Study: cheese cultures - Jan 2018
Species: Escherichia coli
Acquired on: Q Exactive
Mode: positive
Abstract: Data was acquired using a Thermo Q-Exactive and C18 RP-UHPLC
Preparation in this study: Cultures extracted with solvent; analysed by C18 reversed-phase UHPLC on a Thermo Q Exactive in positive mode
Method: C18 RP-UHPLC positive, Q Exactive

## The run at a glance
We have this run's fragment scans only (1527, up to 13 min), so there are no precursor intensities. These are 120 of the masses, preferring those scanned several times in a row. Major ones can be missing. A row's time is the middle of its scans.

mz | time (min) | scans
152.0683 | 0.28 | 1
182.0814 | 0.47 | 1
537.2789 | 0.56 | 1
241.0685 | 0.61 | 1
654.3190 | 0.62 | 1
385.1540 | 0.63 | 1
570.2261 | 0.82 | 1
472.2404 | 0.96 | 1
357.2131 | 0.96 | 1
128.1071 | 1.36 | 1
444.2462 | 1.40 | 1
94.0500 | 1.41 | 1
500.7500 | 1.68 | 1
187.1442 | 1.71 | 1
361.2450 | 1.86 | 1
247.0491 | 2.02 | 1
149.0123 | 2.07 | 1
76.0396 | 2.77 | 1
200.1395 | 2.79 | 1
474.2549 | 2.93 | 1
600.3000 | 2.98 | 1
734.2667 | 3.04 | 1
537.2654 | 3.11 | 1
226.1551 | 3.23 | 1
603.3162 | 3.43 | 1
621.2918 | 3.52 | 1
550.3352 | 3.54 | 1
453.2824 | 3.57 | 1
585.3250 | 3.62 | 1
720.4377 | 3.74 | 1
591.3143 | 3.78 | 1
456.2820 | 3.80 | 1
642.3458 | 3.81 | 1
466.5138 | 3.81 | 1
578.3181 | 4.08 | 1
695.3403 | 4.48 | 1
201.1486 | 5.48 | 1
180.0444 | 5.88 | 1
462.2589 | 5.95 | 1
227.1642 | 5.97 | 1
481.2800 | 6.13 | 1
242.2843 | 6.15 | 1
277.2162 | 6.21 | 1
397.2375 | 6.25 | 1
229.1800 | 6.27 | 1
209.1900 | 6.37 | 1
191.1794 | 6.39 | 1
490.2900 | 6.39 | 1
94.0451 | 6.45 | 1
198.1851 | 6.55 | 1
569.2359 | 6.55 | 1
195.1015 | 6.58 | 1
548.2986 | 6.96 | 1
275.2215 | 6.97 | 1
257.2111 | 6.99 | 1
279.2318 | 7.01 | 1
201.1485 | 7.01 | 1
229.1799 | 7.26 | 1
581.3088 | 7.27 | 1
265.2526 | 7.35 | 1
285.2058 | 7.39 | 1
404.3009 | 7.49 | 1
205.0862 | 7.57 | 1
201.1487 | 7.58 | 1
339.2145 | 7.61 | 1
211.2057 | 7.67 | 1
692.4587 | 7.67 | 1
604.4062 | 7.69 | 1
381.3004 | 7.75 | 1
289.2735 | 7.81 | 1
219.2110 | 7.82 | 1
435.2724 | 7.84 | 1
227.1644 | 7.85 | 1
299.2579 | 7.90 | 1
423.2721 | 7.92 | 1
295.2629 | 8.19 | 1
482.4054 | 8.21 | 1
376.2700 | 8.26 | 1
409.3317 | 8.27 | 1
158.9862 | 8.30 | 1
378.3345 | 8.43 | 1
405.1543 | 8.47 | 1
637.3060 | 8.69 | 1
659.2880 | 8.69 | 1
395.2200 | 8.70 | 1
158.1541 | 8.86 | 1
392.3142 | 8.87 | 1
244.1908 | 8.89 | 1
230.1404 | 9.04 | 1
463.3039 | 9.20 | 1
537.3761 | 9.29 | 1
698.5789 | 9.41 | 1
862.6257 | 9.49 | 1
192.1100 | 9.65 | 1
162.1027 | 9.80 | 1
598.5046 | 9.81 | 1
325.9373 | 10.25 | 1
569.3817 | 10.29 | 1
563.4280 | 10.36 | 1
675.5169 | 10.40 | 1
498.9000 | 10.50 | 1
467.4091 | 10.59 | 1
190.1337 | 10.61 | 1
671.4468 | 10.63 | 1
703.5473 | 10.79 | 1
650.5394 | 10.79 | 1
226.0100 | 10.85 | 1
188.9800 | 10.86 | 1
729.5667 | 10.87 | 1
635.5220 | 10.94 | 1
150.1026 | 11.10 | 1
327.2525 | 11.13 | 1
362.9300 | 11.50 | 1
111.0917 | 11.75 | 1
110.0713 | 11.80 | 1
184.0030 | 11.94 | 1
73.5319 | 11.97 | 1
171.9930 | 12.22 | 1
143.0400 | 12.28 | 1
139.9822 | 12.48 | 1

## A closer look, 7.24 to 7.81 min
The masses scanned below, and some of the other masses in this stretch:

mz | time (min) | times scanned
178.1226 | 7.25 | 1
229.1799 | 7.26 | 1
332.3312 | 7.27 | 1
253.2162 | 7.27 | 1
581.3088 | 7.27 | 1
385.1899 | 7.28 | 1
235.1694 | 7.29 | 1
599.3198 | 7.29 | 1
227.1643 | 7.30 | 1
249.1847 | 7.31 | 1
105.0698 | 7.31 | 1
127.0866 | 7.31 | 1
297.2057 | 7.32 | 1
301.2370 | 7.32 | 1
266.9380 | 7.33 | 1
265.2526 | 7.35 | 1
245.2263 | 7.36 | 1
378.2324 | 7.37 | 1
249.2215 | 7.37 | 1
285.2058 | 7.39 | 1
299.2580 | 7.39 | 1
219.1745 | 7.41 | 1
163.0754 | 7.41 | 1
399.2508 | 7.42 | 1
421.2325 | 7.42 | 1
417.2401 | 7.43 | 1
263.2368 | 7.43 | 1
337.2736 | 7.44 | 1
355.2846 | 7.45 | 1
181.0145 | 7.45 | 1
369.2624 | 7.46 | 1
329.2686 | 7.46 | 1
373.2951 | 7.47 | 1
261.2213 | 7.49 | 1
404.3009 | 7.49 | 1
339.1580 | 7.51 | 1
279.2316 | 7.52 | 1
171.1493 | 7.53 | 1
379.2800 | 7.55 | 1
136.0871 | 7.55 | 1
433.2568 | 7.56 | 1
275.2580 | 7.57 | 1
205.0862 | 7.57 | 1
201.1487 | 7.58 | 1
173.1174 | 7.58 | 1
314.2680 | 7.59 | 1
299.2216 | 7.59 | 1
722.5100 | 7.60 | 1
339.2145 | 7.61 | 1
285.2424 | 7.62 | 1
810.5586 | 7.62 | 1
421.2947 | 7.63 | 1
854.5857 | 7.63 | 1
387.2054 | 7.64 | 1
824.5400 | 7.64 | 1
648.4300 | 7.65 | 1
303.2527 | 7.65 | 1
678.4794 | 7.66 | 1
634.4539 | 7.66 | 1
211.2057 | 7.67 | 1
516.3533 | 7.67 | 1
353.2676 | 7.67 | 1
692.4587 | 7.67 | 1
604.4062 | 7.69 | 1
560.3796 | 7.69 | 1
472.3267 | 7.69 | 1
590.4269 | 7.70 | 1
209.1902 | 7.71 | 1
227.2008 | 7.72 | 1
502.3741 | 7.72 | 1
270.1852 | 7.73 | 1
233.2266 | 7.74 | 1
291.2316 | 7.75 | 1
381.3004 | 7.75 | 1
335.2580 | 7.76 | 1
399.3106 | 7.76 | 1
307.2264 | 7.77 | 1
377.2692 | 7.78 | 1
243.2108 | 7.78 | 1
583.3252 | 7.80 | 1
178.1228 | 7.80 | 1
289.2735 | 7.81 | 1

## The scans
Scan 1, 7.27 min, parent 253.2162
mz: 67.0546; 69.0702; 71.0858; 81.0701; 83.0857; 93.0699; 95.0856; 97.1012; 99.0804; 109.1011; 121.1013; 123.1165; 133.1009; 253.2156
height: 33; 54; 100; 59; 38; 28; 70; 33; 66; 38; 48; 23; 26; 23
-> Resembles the [M+H]+ spectrum of FA 18:1 (m/z 283.2632); the precursor differs by -C2H6. 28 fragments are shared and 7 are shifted. Ion C16H29O2+, neutral C16H28O2. Treat the relationship as a lead only.
Fragment ions:
  67.0546 C5H7+ (loss of C11H22O2)
  69.0702 C5H9+ (loss of C11H20O2)
  71.0858 C5H11+ (loss of C11H18O2)
  81.0701 C6H9+ (loss of C10H20O2)
  83.0857 C6H11+ (loss of C10H18O2)
  93.0699 C7H9+ (loss of C9H20O2)
  95.0856 C7H11+ (loss of C9H18O2)
  97.1012 C7H13+ (loss of C9H16O2)
  99.0804 C6H11O+ (loss of C10H18O)
  109.1011 C8H13+ (loss of C8H16O2)
  121.1013 C9H13+ (loss of C7H16O2)
  123.1165 C9H15+ (loss of C7H14O2)
  133.1009 C10H13+
  253.2156 precursor

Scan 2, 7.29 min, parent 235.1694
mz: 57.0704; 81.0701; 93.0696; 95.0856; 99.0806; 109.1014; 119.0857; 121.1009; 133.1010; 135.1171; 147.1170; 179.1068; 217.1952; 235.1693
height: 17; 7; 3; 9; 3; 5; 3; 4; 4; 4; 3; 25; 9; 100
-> Ion C15H23O2+, likely [M+H]+ of C15H22O2; structure open. Confidence 0.98.
Fragment ions:
  57.0704 C4H9+ (loss of C11H14O2)
  81.0701 C6H9+ (loss of C9H14O2)
  93.0696 C7H9+ (loss of C8H14O2)
  95.0856 C7H11+ (loss of C8H12O2)
  99.0806 C6H11O+ (loss of C9H12O)
  109.1014 C8H13+ (loss of C7H10O2)
  119.0857 C9H11+ (loss of C6H12O2)
  121.1009 C9H13+ (loss of C6H10O2)
  133.1010 C10H13+ (loss of C5H10O2)
  135.1171 C10H15+ (loss of C5H8O2)
  147.1170 C11H15+ (loss of C4H8O2)
  179.1068 C11H15O2+ (loss of C4H8)
  235.1693 precursor
Chance of each structure for C15H22O2 [M+H]+:
  3,5-Ditert-butyl-4-hydroxybenzaldehyde, CC(C)(C)c1cc(C=O)cc(C(C)(C)C)c1O 0.22
  3,5-Di-tert-butylsalicylaldehyde, CC(C)(C)c1cc(C=O)c(O)c(C(C)(C)C)c1 0.13
  3,5-Di-tert-butylbenzoic acid, CC(C)(C)c1cc(C(=O)O)cc(C(C)(C)C)c1 0.04
  not listed 0.61

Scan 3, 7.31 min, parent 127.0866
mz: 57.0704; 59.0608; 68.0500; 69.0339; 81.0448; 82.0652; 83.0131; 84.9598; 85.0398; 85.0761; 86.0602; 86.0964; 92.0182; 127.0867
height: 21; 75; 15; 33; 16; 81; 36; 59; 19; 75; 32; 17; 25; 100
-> Ion formula C6H11N2O+; adduct and structure open. Confidence 0.99.
Fragment ions:
  57.0704 C4H9+ (loss of C2H2N2O)
  59.0608 C2H7N2+ (loss of C4H4O)
  68.0500 C4H6N+ (loss of C2H5NO)
  69.0339 C4H5O+ (loss of C2H6N2)
  81.0448 C4H5N2+ (loss of C2H6O)
  82.0652 C5H8N+ (loss of CH3NO)
  85.0398 C3H5N2O+ (loss of C3H6)
  85.0761 C4H9N2+ (loss of C2H2O)
  86.0602 C4H8NO+ (loss of C2H3N)
  127.0867 precursor

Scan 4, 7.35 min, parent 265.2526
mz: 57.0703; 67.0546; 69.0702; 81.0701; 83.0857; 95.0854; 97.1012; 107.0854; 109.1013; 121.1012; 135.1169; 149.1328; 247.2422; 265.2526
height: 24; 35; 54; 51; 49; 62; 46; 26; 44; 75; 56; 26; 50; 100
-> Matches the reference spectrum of FA 18:1: C18H34O2, ion [M+H-H2O]+. The chain is known only by its carbons and double bonds.
Fragment ions:
  57.0703 C4H9+
  67.0546 C5H7+ (loss of C13H26O)
  69.0702 C5H9+ (loss of C13H24O)
  81.0701 C6H9+ (loss of C12H24O)
  83.0857 C6H11+ (loss of C12H22O)
  95.0854 C7H11+ (loss of C11H22O)
  97.1012 C7H13+ (loss of C11H20O)
  107.0854 C8H11+ (loss of C10H22O)
  109.1013 C8H13+ (loss of C10H20O)
  121.1012 C9H13+ (loss of C9H20O)
  135.1169 C10H15+ (loss of C8H18O)
  149.1328 C11H17+ (loss of C7H16O)
  247.2422 C18H31+ (loss of H2O)
  265.2526 precursor

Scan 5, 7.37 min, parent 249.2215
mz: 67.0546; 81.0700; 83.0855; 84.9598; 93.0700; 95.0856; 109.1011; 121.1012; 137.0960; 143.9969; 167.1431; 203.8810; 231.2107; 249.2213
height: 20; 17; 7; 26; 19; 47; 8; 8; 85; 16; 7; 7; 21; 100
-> Ion formula C17H29O+; adduct and structure open. Confidence 0.99.
Fragment ions:
  67.0546 C5H7+ (loss of C12H22O)
  81.0700 C6H9+ (loss of C11H20O)
  83.0855 C6H11+ (loss of C11H18O)
  93.0700 C7H9+ (loss of C10H20O)
  95.0856 C7H11+ (loss of C10H18O)
  109.1011 C8H13+ (loss of C9H16O)
  121.1012 C9H13+ (loss of C8H16O)
  137.0960 C9H13O+ (loss of C8H16)
  167.1431 C11H19O+ (loss of C6H10)
  231.2107 C17H27+ (loss of H2O)
  249.2213 precursor

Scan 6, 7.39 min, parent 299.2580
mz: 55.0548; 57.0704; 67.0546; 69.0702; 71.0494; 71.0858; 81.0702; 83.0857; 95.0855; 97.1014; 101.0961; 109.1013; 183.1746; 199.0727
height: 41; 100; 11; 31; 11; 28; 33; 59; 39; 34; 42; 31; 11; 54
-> Ion formula C18H35O3+; adduct and structure open. Confidence 1.00.
Fragment ions:
  55.0548 C4H7+
  57.0704 C4H9+
  67.0546 C5H7+
  69.0702 C5H9+
  71.0494 C4H7O+
  71.0858 C5H11+
  81.0702 C6H9+
  83.0857 C6H11+
  95.0855 C7H11+
  97.1014 C7H13+
  101.0961 C6H13O+ (loss of C12H22O2)
  109.1013 C8H13+ (loss of C10H22O3)
  183.1746 C12H23O+ (loss of C6H12O2)
Chance of each structure:
  FA 18:1+1O, CCCCCCCCC1OC1CCCCCCCC(=O)O as [M+H]+ 0.20
  2-[(Z)-1-hydroxynon-1-enyl]-5-pentyloxolan-3-ol, CCCCCCCC=C(O)C1OC(CCCCC)CC1O as [M+H]+ 0.05
  6,7-dihydroxyoctadecanoic acid, CCCCCCCCCCCC(O)C(O)CCCCC(=O)O as [M+H-H2O]+ 0.05
  10-Oxooctadecanoic acid, CCCCCCCCC(=O)CCCCCCCCC(=O)O as [M+H]+ 0.05
  not listed 0.65

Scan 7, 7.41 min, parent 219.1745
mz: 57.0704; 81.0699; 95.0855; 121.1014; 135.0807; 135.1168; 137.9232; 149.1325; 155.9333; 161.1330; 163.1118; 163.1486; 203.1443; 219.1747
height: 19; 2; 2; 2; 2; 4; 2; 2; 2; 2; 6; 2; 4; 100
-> Ion formula C15H23O+; adduct and structure open. Confidence 1.00.
Fragment ions:
  57.0704 C4H9+ (loss of C11H14O)
  81.0699 C6H9+ (loss of C9H14O)
  95.0855 C7H11+ (loss of C8H12O)
  121.1014 C9H13+ (loss of C6H10O)
  135.0807 C9H11O+ (loss of C6H12)
  135.1168 C10H15+ (loss of C5H8O)
  149.1325 C11H17+ (loss of C4H6O)
  161.1330 C12H17+ (loss of C3H6O)
  163.1118 C11H15O+ (loss of C4H8)
  163.1486 C12H19+ (loss of C3H4O)
  219.1747 precursor
Chance of each structure:
  C=C1C=C(C(C)(C)C)C(=O)C(C(C)(C)C)=C1 as [M+H]+ 0.16
  3,5-Di-tert-butyl-4-hydroxybenzyl alcohol, CC(C)(C)c1cc(CO)cc(C(C)(C)C)c1O as [M+H-H2O]+ 0.11
  3,5-Di-tert-butylbenzaldehyde, CC(C)(C)c1cc(C=O)cc(C(C)(C)C)c1 as [M+H]+ 0.09
  not listed 0.64

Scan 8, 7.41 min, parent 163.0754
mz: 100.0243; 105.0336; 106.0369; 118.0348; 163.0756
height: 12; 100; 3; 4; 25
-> Ion formula C10H11O2+; adduct and structure open. Confidence 0.98.
Fragment ions:
  105.0336 C7H5O+ (loss of C3H6O)
  163.0756 precursor

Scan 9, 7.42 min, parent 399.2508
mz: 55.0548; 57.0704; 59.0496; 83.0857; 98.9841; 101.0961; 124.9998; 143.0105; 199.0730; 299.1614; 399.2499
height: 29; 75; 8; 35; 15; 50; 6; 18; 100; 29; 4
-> Tri(butoxyethyl)phosphate, CCCCOCCOP(=O)(OCCOCCCC)OCCOCCCC; C18H39O7P, [M+H]+. No standard was run. Confidence 0.97.
Fragment ions:
  55.0548 C4H7+
  57.0704 C4H9+ from *CCCC
  59.0496 C3H7O+
  83.0857 C6H11+
  98.9841 H4O4P+
  101.0961 C6H13O+ from *CCOCCCC
  124.9998 C2H6O4P+
  143.0105 C2H8O5P+
  199.0730 C6H16O5P+
  299.1614 C12H28O6P+ from *OP(=O)(OCCOCCCC)OCCOCCCC
  399.2499 precursor
Chance of each structure for C18H39O7P [M+H]+:
  Tri(butoxyethyl)phosphate, CCCCOCCOP(=O)(OCCOCCCC)OCCOCCCC 0.97
  not listed 0.03

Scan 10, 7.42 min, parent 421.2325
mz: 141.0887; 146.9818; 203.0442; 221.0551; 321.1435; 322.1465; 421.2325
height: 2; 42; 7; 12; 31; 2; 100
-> Elutes with scan 9, and the two masses fit one molecule, C18H39O7P, as [M+H]+ there and [M+Na]+ here. The ion is then C18H39NaO7P+.
Fragment ions:
  141.0887 C6H14NaO2+
  146.9818 C2H5NaO4P+
  203.0442 C6H13NaO4P+
  221.0551 C6H15NaO5P+
  321.1435 C12H27NaO6P+ (loss of C6H12O)
  421.2325 precursor
Chance of each structure for C18H39O7P [M+Na]+:
  Tri(butoxyethyl)phosphate, CCCCOCCOP(=O)(OCCOCCCC)OCCOCCCC 0.17
  not listed 0.83

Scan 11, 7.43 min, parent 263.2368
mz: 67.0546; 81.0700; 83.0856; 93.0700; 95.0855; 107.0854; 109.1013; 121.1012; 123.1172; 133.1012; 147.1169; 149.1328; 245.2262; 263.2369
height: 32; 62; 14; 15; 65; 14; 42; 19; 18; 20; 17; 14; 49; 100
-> Ion formula C18H31O+; adduct and structure open. Confidence 1.00.
Fragment ions:
  67.0546 C5H7+ (loss of C13H24O)
  81.0700 C6H9+ (loss of C12H22O)
  83.0856 C6H11+ (loss of C12H20O)
  93.0700 C7H9+ (loss of C11H22O)
  95.0855 C7H11+ (loss of C11H20O)
  107.0854 C8H11+ (loss of C10H20O)
  109.1013 C8H13+ (loss of C10H18O)
  121.1012 C9H13+ (loss of C9H18O)
  123.1172 C9H15+ (loss of C9H16O)
  133.1012 C10H13+ (loss of C8H18O)
  147.1169 C11H15+ (loss of C7H16O)
  149.1328 C11H17+ (loss of C7H14O)
  245.2262 C18H29+ (loss of H2O)
  263.2369 precursor

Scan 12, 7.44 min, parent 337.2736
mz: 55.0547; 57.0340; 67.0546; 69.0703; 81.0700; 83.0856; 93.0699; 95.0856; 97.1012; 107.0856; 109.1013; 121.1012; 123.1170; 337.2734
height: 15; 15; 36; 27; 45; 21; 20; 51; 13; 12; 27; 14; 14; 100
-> Ion formula C21H37O3+; adduct and structure open. Confidence 1.00.
Fragment ions:
  55.0547 C4H7+
  57.0340 C3H5O+
  67.0546 C5H7+
  69.0703 C5H9+
  81.0700 C6H9+
  83.0856 C6H11+
  93.0699 C7H9+
  95.0856 C7H11+
  97.1012 C7H13+
  107.0856 C8H11+
  109.1013 C8H13+
  121.1012 C9H13+
  123.1170 C9H15+
  337.2734 precursor

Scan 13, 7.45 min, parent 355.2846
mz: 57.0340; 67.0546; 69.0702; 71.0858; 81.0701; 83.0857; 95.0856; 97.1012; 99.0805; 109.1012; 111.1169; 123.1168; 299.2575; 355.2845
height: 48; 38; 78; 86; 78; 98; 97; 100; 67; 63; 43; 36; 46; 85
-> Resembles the [M+H-H2O]+ spectrum of MG 16:1 (m/z 311.2581); the precursor differs by +C2H4O. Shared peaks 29, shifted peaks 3. Ion formula C21H39O4+. The scaffold is a hypothesis.
Fragment ions:
  57.0340 C3H5O+
  67.0546 C5H7+
  69.0702 C5H9+
  71.0858 C5H11+
  81.0701 C6H9+
  83.0857 C6H11+
  95.0856 C7H11+
  97.1012 C7H13+
  99.0805 C6H11O+
  109.1012 C8H13+
  111.1169 C8H15+
  123.1168 C9H15+
  355.2845 precursor

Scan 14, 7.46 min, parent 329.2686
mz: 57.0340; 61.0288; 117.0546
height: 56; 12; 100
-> Ion C19H37O4+, likely [M+H]+ of C19H36O4; structure open. Confidence 0.85.
Fragment ions:
  57.0340 C3H5O+
  61.0288 C2H5O2+
  117.0546 C5H9O3+

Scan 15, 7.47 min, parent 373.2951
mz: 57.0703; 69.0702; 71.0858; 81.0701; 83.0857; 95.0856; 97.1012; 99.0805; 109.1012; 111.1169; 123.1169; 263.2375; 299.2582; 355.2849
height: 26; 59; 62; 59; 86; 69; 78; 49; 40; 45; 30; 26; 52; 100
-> Likely the lipid MG 18:1;O (C21H40O5, [M+H]+). Confidence 0.89.
Fragment ions:
  57.0703 C4H9+
  69.0702 C5H9+
  71.0858 C5H11+
  81.0701 C6H9+
  83.0857 C6H11+
  95.0856 C7H11+
  97.1012 C7H13+
  99.0805 C6H11O+
  109.1012 C8H13+
  111.1169 C8H15+
  123.1169 C9H15+
  263.2375 C18H31O+
  299.2582 C18H35O3+ (loss of C3H6O2)
  355.2849 C21H39O4+ (loss of H2O)

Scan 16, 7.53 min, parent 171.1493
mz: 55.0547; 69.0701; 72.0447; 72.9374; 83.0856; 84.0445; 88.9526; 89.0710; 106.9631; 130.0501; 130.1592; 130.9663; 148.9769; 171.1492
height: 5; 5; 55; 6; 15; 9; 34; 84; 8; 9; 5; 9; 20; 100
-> Ion formula C9H19N2O+; adduct and structure open. Confidence 0.96.
Fragment ions:
  55.0547 C4H7+ (loss of C5H12N2O)
  69.0701 C5H9+ (loss of C4H10N2O)
  72.0447 C3H6NO+ (loss of C6H13N)
  83.0856 C6H11+ (loss of C3H8N2O)
  84.0445 C4H6NO+ (loss of C5H13N)
  89.0710 C3H9N2O+ (loss of C6H10)
  171.1492 precursor
Chance of each structure for C9H18N2O [M+H]+:
  3-Cyclohexyl-1,1-dimethylurea, CN(C)C(=O)NC1CCCCC1 0.38
  not listed 0.62

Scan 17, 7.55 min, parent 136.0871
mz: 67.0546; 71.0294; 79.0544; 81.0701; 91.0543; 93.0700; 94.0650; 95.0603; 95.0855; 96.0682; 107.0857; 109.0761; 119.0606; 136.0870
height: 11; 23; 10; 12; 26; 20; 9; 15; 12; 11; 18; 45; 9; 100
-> Ion formula C7H10N3+; adduct and structure open.

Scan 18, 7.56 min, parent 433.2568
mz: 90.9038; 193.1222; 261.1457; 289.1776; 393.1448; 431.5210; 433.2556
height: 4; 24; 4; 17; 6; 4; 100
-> Ranked ion formulas (unconfirmed): C23H38NaO6+ 0.11.

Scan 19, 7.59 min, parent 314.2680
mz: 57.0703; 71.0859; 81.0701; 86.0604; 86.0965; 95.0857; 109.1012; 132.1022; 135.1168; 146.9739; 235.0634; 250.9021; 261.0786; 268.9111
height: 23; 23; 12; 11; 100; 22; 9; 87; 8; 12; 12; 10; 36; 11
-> Ion C18H36NO3+, likely [M+H]+ of C18H35NO3; structure open. Confidence 0.93.
Fragment ions:
  57.0703 C4H9+
  71.0859 C5H11+
  81.0701 C6H9+
  86.0604 C4H8NO+
  86.0965 C5H12N+
  95.0857 C7H11+
  109.1012 C8H13+
  132.1022 C6H14NO2+ (loss of C12H22O)
  135.1168 C10H15+

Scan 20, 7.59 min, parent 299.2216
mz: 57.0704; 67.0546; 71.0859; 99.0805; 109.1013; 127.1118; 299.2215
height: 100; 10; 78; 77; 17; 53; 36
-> Best formula C17H30O4 as [M+H]+; not identified further.
Fragment ions:
  57.0704 C4H9+
  67.0546 C5H7+
  71.0859 C5H11+
  99.0805 C6H11O+
  109.1013 C8H13+ (loss of C9H18O4)
  127.1118 C8H15O+ (loss of C9H16O3)
  299.2215 precursor

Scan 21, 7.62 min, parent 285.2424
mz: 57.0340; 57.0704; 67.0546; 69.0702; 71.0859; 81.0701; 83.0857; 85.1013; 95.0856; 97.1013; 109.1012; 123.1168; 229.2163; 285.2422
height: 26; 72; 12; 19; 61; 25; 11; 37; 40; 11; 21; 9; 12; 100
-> Ion formula C17H33O3+; adduct and structure open. Confidence 1.00.
Fragment ions:
  57.0340 C3H5O+
  57.0704 C4H9+
  67.0546 C5H7+
  69.0702 C5H9+
  71.0859 C5H11+
  81.0701 C6H9+
  83.0857 C6H11+
  85.1013 C6H13+
  95.0856 C7H11+ (loss of C10H22O3)
  97.1013 C7H13+ (loss of C10H20O3)
  109.1012 C8H13+ (loss of C9H20O3)
  123.1168 C9H15+ (loss of C8H18O3)
  229.2163 C14H29O2+ (loss of C3H4O)
  285.2422 precursor

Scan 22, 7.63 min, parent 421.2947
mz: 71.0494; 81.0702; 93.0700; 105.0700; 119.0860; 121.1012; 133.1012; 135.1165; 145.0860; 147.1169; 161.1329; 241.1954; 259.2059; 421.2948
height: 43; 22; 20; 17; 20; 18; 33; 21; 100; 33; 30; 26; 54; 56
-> Ion formula C25H41O5+; adduct and structure open. Confidence 1.00.
Fragment ions:
  71.0494 C4H7O+
  81.0702 C6H9+
  93.0700 C7H9+
  105.0700 C8H9+
  119.0860 C9H11+
  121.1012 C9H13+
  133.1012 C10H13+
  135.1165 C10H15+
  145.0860 C7H13O3+
  147.1169 C11H15+
  161.1329 C12H17+
  241.1954 C18H25+ (loss of C7H16O5)
  259.2059 C18H27O+ (loss of C7H14O4)
  421.2948 precursor

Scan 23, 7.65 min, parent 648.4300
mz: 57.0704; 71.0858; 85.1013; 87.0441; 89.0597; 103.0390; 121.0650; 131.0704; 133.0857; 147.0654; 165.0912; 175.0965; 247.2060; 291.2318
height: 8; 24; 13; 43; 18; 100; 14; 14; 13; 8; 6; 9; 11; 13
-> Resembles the [M+NH4]+ spectrum of Nonoxynol-9 (CCCCCCCCCc1ccc(OCCOCCOCCOCCOCCOCCOCCOCCOCCO)cc1, m/z 634.4525); the precursor differs by +O -H2. 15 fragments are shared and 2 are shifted. That gives C33H58O11 ([M+NH4]+). The link is tentative.
Fragment ions:
  57.0704 C4H9+
  71.0858 C5H11+
  85.1013 C6H13+
  87.0441 C4H7O2+
  89.0597 C4H9O2+
  103.0390 C4H7O3+
  121.0650 C8H9O+
  131.0704 C6H11O3+
  133.0857 C6H13O3+
  147.0654 C6H11O4+
  165.0912 C10H13O2+
  175.0965 C8H15O4+
  247.2060 C17H27O+
  291.2318 C19H31O2+

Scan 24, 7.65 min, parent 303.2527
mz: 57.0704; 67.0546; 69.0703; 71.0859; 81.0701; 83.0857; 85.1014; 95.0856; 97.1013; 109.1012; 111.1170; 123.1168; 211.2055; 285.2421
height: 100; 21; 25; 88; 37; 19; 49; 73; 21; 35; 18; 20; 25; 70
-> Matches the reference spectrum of MG 14:0: C17H34O4, ion [M+H]+.
Fragment ions:
  57.0704 C4H9+
  67.0546 C5H7+
  69.0703 C5H9+
  71.0859 C5H11+
  81.0701 C6H9+
  83.0857 C6H11+
  85.1014 C6H13+
  95.0856 C7H11+
  97.1013 C7H13+
  109.1012 C8H13+
  111.1170 C8H15+ (loss of C9H20O4)
  123.1168 C9H15+
  211.2055 C14H27O+ (loss of C3H8O3)
  285.2421 C17H33O3+ (loss of H2O)

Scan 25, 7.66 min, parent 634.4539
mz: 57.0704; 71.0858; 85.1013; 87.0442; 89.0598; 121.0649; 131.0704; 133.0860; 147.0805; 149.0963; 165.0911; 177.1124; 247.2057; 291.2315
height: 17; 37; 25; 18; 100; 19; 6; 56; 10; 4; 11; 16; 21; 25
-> Putatively Nonoxynol-9 (C33H60O10, [M+NH4]+): CCCCCCCCCc1ccc(OCCOCCOCCOCCOCCOCCOCCOCCOCCO)cc1.
Fragment ions:
  57.0704 C4H9+ from *CCCC
  71.0858 C5H11+ from *CCCCC
  85.1013 C6H13+ from *CCCCCC
  87.0442 C4H7O2+
  89.0598 C4H9O2+ from *CCOCCO
  121.0649 C8H9O+
  131.0704 C6H11O3+
  133.0860 C6H13O3+ from *CCOCCOCCO
  147.0805 C10H11O+
  149.0963 C10H13O+
  165.0911 C10H13O2+
  177.1124 C8H17O4+ from *CCOCCOCCOCCO
  247.2057 C17H27O+ from *CCOc1ccc(CCCCCCCCC)cc1
  291.2315 C19H31O2+ from *CCOCCOc1ccc(CCCCCCCCC)cc1

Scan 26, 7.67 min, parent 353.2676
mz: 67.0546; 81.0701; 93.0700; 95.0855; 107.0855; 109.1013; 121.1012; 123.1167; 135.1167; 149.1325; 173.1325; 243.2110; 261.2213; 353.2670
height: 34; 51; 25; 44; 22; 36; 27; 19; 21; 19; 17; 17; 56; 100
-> Lipid MG 18:3 (C21H36O4, [M+H]+); chains and positions are not fixed. Confidence 0.93.
Fragment ions:
  67.0546 C5H7+
  81.0701 C6H9+
  93.0700 C7H9+
  95.0855 C7H11+
  107.0855 C8H11+
  109.1013 C8H13+
  121.1012 C9H13+
  123.1167 C9H15+
  135.1167 C10H15+
  149.1325 C11H17+
  173.1325 C13H17+
  243.2110 C18H27+
  261.2213 C18H29O+ (loss of C3H8O3)
  353.2670 precursor

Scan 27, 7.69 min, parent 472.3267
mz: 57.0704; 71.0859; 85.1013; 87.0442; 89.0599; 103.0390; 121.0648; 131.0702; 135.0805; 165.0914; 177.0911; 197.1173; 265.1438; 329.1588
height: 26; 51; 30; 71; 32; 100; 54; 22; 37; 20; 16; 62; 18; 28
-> Tentatively CCCCCCCCCc1ccc(OCCOCCOCCOCCOCC(=O)O)cc1 or a related isomer (C25H42O7, [M+NH4]+). Confidence 0.52.
Fragment ions:
  57.0704 C4H9+
  71.0859 C5H11+
  85.1013 C6H13+
  87.0442 C4H7O2+
  103.0390 C4H7O3+
  121.0648 C8H9O+
  131.0702 C6H11O3+
  135.0805 C9H11O+
  165.0914 C10H13O2+
  177.0911 C11H13O2+
  197.1173 C11H17O3+
  329.1588 C16H25O7+ (loss of C9H21N)
Chance of each structure for C25H42O7 [M+NH4]+:
  CCCCCCCCCc1ccc(OCCOCCOCCOCCOCC(=O)O)cc1 0.21
  CCC(C)CCC(CC)c1ccc(OCCOCCOCCOCCOCC(=O)O)cc1 0.09
  CCCCCCC(C)(C)c1ccc(OCCOCCOCCOCCOCC(=O)O)cc1 (in silico) 0.05
  not listed 0.65

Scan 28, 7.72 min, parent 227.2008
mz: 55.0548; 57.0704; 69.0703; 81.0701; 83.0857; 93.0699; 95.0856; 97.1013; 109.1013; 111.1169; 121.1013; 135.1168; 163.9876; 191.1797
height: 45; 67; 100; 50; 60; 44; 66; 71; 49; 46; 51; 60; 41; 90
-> Ion formula C14H27O2+; adduct and structure open. Confidence 1.00.
Fragment ions:
  55.0548 C4H7+ (loss of C10H20O2)
  57.0704 C4H9+ (loss of C10H18O2)
  69.0703 C5H9+ (loss of C9H18O2)
  81.0701 C6H9+ (loss of C8H18O2)
  83.0857 C6H11+ (loss of C8H16O2)
  93.0699 C7H9+
  95.0856 C7H11+ (loss of C7H16O2)
  97.1013 C7H13+ (loss of C7H14O2)
  109.1013 C8H13+ (loss of C6H14O2)
  111.1169 C8H15+ (loss of C6H12O2)
  121.1013 C9H13+
  191.1797 C14H23+ (loss of 2 H2O)

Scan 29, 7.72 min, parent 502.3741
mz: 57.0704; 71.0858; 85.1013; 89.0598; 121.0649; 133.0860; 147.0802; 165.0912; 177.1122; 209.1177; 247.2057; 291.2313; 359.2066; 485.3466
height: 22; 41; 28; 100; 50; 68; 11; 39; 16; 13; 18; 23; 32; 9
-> Ion formula C27H52NO7+; adduct and structure open. Confidence 1.00.
Fragment ions:
  57.0704 C4H9+
  71.0858 C5H11+
  85.1013 C6H13+
  121.0649 C8H9O+
  147.0802 C10H11O+
  165.0912 C10H13O2+
  209.1177 C12H17O3+
  247.2057 C17H27O+
  359.2066 C18H31O7+ (loss of C9H21N)
  485.3466 C27H49O7+ (loss of NH3)

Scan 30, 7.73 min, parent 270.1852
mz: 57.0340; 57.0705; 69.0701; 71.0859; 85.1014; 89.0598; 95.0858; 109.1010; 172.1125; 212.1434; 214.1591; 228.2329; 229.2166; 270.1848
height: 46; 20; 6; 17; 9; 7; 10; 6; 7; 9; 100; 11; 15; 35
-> Ion C18H24NO+, likely [M+H]+ of C18H23NO; structure open. Confidence 0.96.
Fragment ions:
  57.0340 C3H5O+
  57.0705 C4H9+
  69.0701 C5H9+
  71.0859 C5H11+ (loss of C13H13NO)
  85.1014 C6H13+ (loss of C12H11NO)
  95.0858 C7H11+ (loss of C11H13NO)
  109.1010 C8H13+ (loss of C10H11NO)
  172.1125 C12H14N+ (loss of C6H10O)
  212.1434 C15H18N+ (loss of C3H6O)
  214.1591 C15H20N+ (loss of C3H4O)
  270.1848 precursor

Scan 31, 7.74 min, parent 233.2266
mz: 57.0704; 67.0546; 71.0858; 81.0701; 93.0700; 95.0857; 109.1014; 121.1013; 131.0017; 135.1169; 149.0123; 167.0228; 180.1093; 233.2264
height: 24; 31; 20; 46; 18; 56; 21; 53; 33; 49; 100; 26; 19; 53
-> Ion formula probably C17H29+. Confidence 0.76.
Fragment ions:
  57.0704 C4H9+ (loss of C13H20)
  67.0546 C5H7+ (loss of C12H22)
  71.0858 C5H11+ (loss of C12H18)
  81.0701 C6H9+ (loss of C11H20)
  93.0700 C7H9+ (loss of C10H20)
  95.0857 C7H11+ (loss of C10H18)
  109.1014 C8H13+ (loss of C9H16)
  121.1013 C9H13+ (loss of C8H16)
  135.1169 C10H15+ (loss of C7H14)
  233.2264 precursor

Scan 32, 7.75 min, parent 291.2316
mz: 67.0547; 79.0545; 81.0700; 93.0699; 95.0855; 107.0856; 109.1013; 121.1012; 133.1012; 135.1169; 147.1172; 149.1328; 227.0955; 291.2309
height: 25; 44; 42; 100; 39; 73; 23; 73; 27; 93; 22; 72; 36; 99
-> Ion formula C19H31O2+; adduct and structure open. Confidence 1.00.
Fragment ions:
  67.0547 C5H7+
  79.0545 C6H7+
  81.0700 C6H9+
  93.0699 C7H9+ (loss of C12H22O2)
  95.0855 C7H11+ (loss of C12H20O2)
  107.0856 C8H11+ (loss of C11H20O2)
  109.1013 C8H13+ (loss of C11H18O2)
  121.1012 C9H13+ (loss of C10H18O2)
  133.1012 C10H13+ (loss of C9H18O2)
  135.1169 C10H15+ (loss of C9H16O2)
  147.1172 C11H15+ (loss of C8H16O2)
  149.1328 C11H17+ (loss of C8H14O2)
  291.2309 precursor

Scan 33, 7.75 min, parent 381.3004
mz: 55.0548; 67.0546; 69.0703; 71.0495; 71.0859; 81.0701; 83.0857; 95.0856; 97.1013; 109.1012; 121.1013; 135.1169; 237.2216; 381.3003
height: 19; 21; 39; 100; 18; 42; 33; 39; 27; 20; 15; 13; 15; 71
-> Ion formula C23H41O4+; adduct and structure open. Confidence 0.99.
Fragment ions:
  55.0548 C4H7+
  67.0546 C5H7+
  69.0703 C5H9+
  71.0495 C4H7O+
  71.0859 C5H11+
  81.0701 C6H9+
  83.0857 C6H11+
  95.0856 C7H11+
  97.1013 C7H13+
  109.1012 C8H13+
  121.1013 C9H13+
  135.1169 C10H15+
  237.2216 C16H29O+ (loss of C7H12O3)
  381.3003 precursor

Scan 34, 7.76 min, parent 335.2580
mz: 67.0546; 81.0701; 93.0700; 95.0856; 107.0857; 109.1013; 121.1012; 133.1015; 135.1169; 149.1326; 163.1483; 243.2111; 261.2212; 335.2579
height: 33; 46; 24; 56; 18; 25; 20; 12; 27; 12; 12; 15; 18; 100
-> Ion formula C21H35O3+; adduct and structure open. Confidence 1.00.
Fragment ions:
  67.0546 C5H7+
  81.0701 C6H9+
  93.0700 C7H9+
  95.0856 C7H11+
  107.0857 C8H11+
  109.1013 C8H13+
  121.1012 C9H13+
  133.1015 C10H13+
  135.1169 C10H15+
  149.1326 C11H17+ (loss of C10H18O3)
  163.1483 C12H19+ (loss of C9H16O3)
  243.2111 C18H27+ (loss of C3H8O3)
  261.2212 C18H29O+ (loss of C3H6O2)
  335.2579 precursor

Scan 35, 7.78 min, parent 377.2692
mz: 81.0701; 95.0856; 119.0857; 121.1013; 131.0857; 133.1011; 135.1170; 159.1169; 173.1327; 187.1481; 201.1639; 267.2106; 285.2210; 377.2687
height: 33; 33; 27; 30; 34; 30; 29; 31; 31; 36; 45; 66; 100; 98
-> Ion formula C23H37O4+; adduct and structure open. Confidence 1.00.
Fragment ions:
  81.0701 C6H9+
  95.0856 C7H11+
  119.0857 C9H11+
  121.1013 C9H13+
  131.0857 C10H11+
  133.1011 C10H13+
  135.1170 C10H15+
  159.1169 C12H15+
  173.1327 C13H17+
  187.1481 C14H19+ (loss of C9H18O4)
  201.1639 C15H21+ (loss of C8H16O4)
  267.2106 C20H27+
  285.2210 C20H29O+ (loss of C3H8O3)
  377.2687 precursor

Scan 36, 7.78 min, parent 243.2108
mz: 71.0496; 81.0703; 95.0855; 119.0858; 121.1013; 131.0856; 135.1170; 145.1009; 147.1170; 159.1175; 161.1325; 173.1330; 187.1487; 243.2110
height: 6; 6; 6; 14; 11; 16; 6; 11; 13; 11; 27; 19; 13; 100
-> Ion formula C18H27+; adduct and structure open. Confidence 1.00.
Fragment ions:
  81.0703 C6H9+ (loss of C12H18)
  95.0855 C7H11+ (loss of C11H16)
  119.0858 C9H11+ (loss of C9H16)
  121.1013 C9H13+ (loss of C9H14)
  131.0856 C10H11+ (loss of C8H16)
  135.1170 C10H15+ (loss of C8H12)
  145.1009 C11H13+ (loss of C7H14)
  147.1170 C11H15+ (loss of C7H12)
  159.1175 C12H15+ (loss of C6H12)
  161.1325 C12H17+ (loss of C6H10)
  173.1330 C13H17+ (loss of C5H10)
  187.1487 C14H19+ (loss of C4H8)
  243.2110 precursor
Chance of each structure for C18H28O [M+H-H2O]+:
  CCC=CCC=CCC=CC=CC(O)CC=CCC (in silico) 0.04
  CCC=CCC=CC=CC(O)CC=CCC=CCC (in silico) 0.03
  CCC=CCC=CCC=CCC=CC=CC(O)CC (in silico) 0.03
  not listed 0.90

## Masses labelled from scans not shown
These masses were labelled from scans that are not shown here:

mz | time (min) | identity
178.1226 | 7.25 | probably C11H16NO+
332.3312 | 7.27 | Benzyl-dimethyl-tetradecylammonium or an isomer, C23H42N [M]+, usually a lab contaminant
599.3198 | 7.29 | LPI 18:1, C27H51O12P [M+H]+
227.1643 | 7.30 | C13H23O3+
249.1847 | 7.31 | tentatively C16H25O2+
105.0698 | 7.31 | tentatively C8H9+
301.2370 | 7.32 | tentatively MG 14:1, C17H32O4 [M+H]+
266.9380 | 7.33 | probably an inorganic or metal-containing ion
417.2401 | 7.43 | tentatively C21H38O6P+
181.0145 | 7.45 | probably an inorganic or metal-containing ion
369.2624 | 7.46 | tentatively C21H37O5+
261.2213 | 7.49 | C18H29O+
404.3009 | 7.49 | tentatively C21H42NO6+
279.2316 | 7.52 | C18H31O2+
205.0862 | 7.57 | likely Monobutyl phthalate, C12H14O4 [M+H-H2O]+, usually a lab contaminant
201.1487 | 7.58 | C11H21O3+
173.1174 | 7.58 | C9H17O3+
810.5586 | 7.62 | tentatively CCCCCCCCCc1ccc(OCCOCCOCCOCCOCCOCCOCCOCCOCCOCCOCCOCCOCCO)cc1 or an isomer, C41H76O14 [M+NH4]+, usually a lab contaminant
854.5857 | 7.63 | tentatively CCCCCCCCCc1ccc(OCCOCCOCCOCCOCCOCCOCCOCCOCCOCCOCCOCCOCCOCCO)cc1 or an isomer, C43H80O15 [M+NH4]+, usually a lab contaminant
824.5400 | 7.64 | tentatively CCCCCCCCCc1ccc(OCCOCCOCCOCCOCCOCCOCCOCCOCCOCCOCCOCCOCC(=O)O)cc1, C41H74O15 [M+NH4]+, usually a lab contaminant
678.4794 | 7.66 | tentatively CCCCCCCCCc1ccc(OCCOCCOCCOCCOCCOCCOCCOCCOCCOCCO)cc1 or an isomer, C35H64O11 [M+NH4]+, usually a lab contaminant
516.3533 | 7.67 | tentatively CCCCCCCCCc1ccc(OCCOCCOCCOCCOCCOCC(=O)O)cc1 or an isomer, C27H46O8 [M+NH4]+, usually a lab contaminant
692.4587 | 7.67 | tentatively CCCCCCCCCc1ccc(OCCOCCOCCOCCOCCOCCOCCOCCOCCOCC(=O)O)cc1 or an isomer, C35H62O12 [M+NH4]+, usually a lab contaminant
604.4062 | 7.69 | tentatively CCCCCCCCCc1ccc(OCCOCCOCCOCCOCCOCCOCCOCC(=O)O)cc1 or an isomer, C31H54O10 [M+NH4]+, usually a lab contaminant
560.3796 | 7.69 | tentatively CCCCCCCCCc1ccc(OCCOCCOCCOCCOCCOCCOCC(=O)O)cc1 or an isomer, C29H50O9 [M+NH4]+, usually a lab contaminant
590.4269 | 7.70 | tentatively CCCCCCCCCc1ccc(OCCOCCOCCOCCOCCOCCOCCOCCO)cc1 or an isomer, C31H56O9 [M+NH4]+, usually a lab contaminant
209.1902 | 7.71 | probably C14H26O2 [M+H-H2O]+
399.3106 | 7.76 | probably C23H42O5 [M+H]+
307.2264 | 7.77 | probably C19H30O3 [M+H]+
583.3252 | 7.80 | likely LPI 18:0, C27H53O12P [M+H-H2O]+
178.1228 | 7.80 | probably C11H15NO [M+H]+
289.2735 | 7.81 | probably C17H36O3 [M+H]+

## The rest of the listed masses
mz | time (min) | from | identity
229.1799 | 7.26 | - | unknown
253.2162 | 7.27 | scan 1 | probably C16H28O2 [M+H]+
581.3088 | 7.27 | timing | probably [M+H-H2O]+ of the molecule that gives 599.3198 (LPI 18:1)
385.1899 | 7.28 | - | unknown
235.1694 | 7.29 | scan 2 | probably C15H22O2 [M+H]+
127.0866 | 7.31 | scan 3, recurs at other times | C6H11N2O+ (perhaps background, or a peak's tail)
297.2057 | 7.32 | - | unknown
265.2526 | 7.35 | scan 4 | putatively FA 18:1, C18H34O2 [M+H-H2O]+
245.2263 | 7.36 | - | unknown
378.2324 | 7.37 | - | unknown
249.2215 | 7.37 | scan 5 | C17H29O+
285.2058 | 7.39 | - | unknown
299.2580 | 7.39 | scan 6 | C18H35O3+
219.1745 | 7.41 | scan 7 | C15H23O+
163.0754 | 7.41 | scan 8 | C10H11O2+
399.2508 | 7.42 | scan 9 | Tri(butoxyethyl)phosphate, C18H39O7P [M+H]+, usually a lab contaminant
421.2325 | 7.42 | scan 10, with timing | probably [M+Na]+ of the molecule that gives 399.2508 (Tri(butoxyethyl)phosphate), usually a lab contaminant
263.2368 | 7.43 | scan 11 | C18H31O+
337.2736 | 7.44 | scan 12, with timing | probably [M+H-2H2O]+ of the molecule that gives 373.2951 (likely MG 18:1;O)
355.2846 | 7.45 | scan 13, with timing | probably [M+H-H2O]+ of the molecule that gives 373.2951 (likely MG 18:1;O)
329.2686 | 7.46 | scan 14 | probably C19H36O4 [M+H]+
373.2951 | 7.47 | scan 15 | likely MG 18:1;O, C21H40O5 [M+H]+
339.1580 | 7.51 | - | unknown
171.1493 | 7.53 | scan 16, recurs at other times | C9H19N2O+ (perhaps background, or a peak's tail)
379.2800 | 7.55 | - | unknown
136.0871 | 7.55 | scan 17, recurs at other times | probably C7H10N3+ (perhaps background, or a peak's tail)
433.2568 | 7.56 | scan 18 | unknown
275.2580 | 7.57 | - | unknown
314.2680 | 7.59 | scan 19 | probably C18H35NO3 [M+H]+
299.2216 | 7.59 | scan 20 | probably C17H30O4 [M+H]+
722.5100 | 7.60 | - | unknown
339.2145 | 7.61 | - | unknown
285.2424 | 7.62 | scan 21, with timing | probably [M+H-H2O]+ of the molecule that gives 303.2527 (putatively MG 14:0)
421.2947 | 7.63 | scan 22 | C25H41O5+
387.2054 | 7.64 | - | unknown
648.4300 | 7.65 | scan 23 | probably C33H58O11 [M+NH4]+
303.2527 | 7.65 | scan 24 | putatively MG 14:0, C17H34O4 [M+H]+
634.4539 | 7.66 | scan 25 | putatively Nonoxynol-9, C33H60O10 [M+NH4]+, usually a lab contaminant
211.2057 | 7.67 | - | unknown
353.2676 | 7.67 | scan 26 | MG 18:3, C21H36O4 [M+H]+
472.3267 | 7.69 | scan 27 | tentatively CCCCCCCCCc1ccc(OCCOCCOCCOCCOCC(=O)O)cc1 or an isomer, C25H42O7 [M+NH4]+, usually a lab contaminant
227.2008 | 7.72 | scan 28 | C14H27O2+
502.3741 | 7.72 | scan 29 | C27H52NO7+, in a PEG-type series, so probably a contaminant
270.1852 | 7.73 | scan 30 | probably C18H23NO [M+H]+
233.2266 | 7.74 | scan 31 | tentatively C17H29+
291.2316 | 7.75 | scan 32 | C19H31O2+
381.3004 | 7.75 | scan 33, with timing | probably [M+H-H2O]+ of the molecule that gives 399.3106 (C23H42O5)
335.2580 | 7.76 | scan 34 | C21H35O3+
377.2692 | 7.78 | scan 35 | C23H37O4+
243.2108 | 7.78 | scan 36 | C18H27+

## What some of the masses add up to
- At 7.29 min, 2 masses probably come from one molecule, LPI 18:1 (C27H51O12P): 599.3198 [M+H]+ and 581.3088 [M+H-H2O]+.
- At 7.42 min, 2 masses probably come from one molecule, Tri(butoxyethyl)phosphate (C18H39O7P), usually a lab contaminant: 399.2508 [M+H]+ and 421.2325 [M+Na]+.
- At 7.47 min, 3 masses probably come from one molecule, likely MG 18:1;O (C21H40O5): 373.2951 [M+H]+, 355.2846 [M+H-H2O]+ and 337.2736 [M+H-2H2O]+.
- At 7.65 min, 2 masses probably come from one molecule, putatively MG 14:0 (C17H34O4): 303.2527 [M+H]+ and 285.2424 [M+H-H2O]+.
- At 7.76 min, 2 masses probably come from one molecule, C23H42O5: 399.3106 [M+H]+ and 381.3004 [M+H-H2O]+.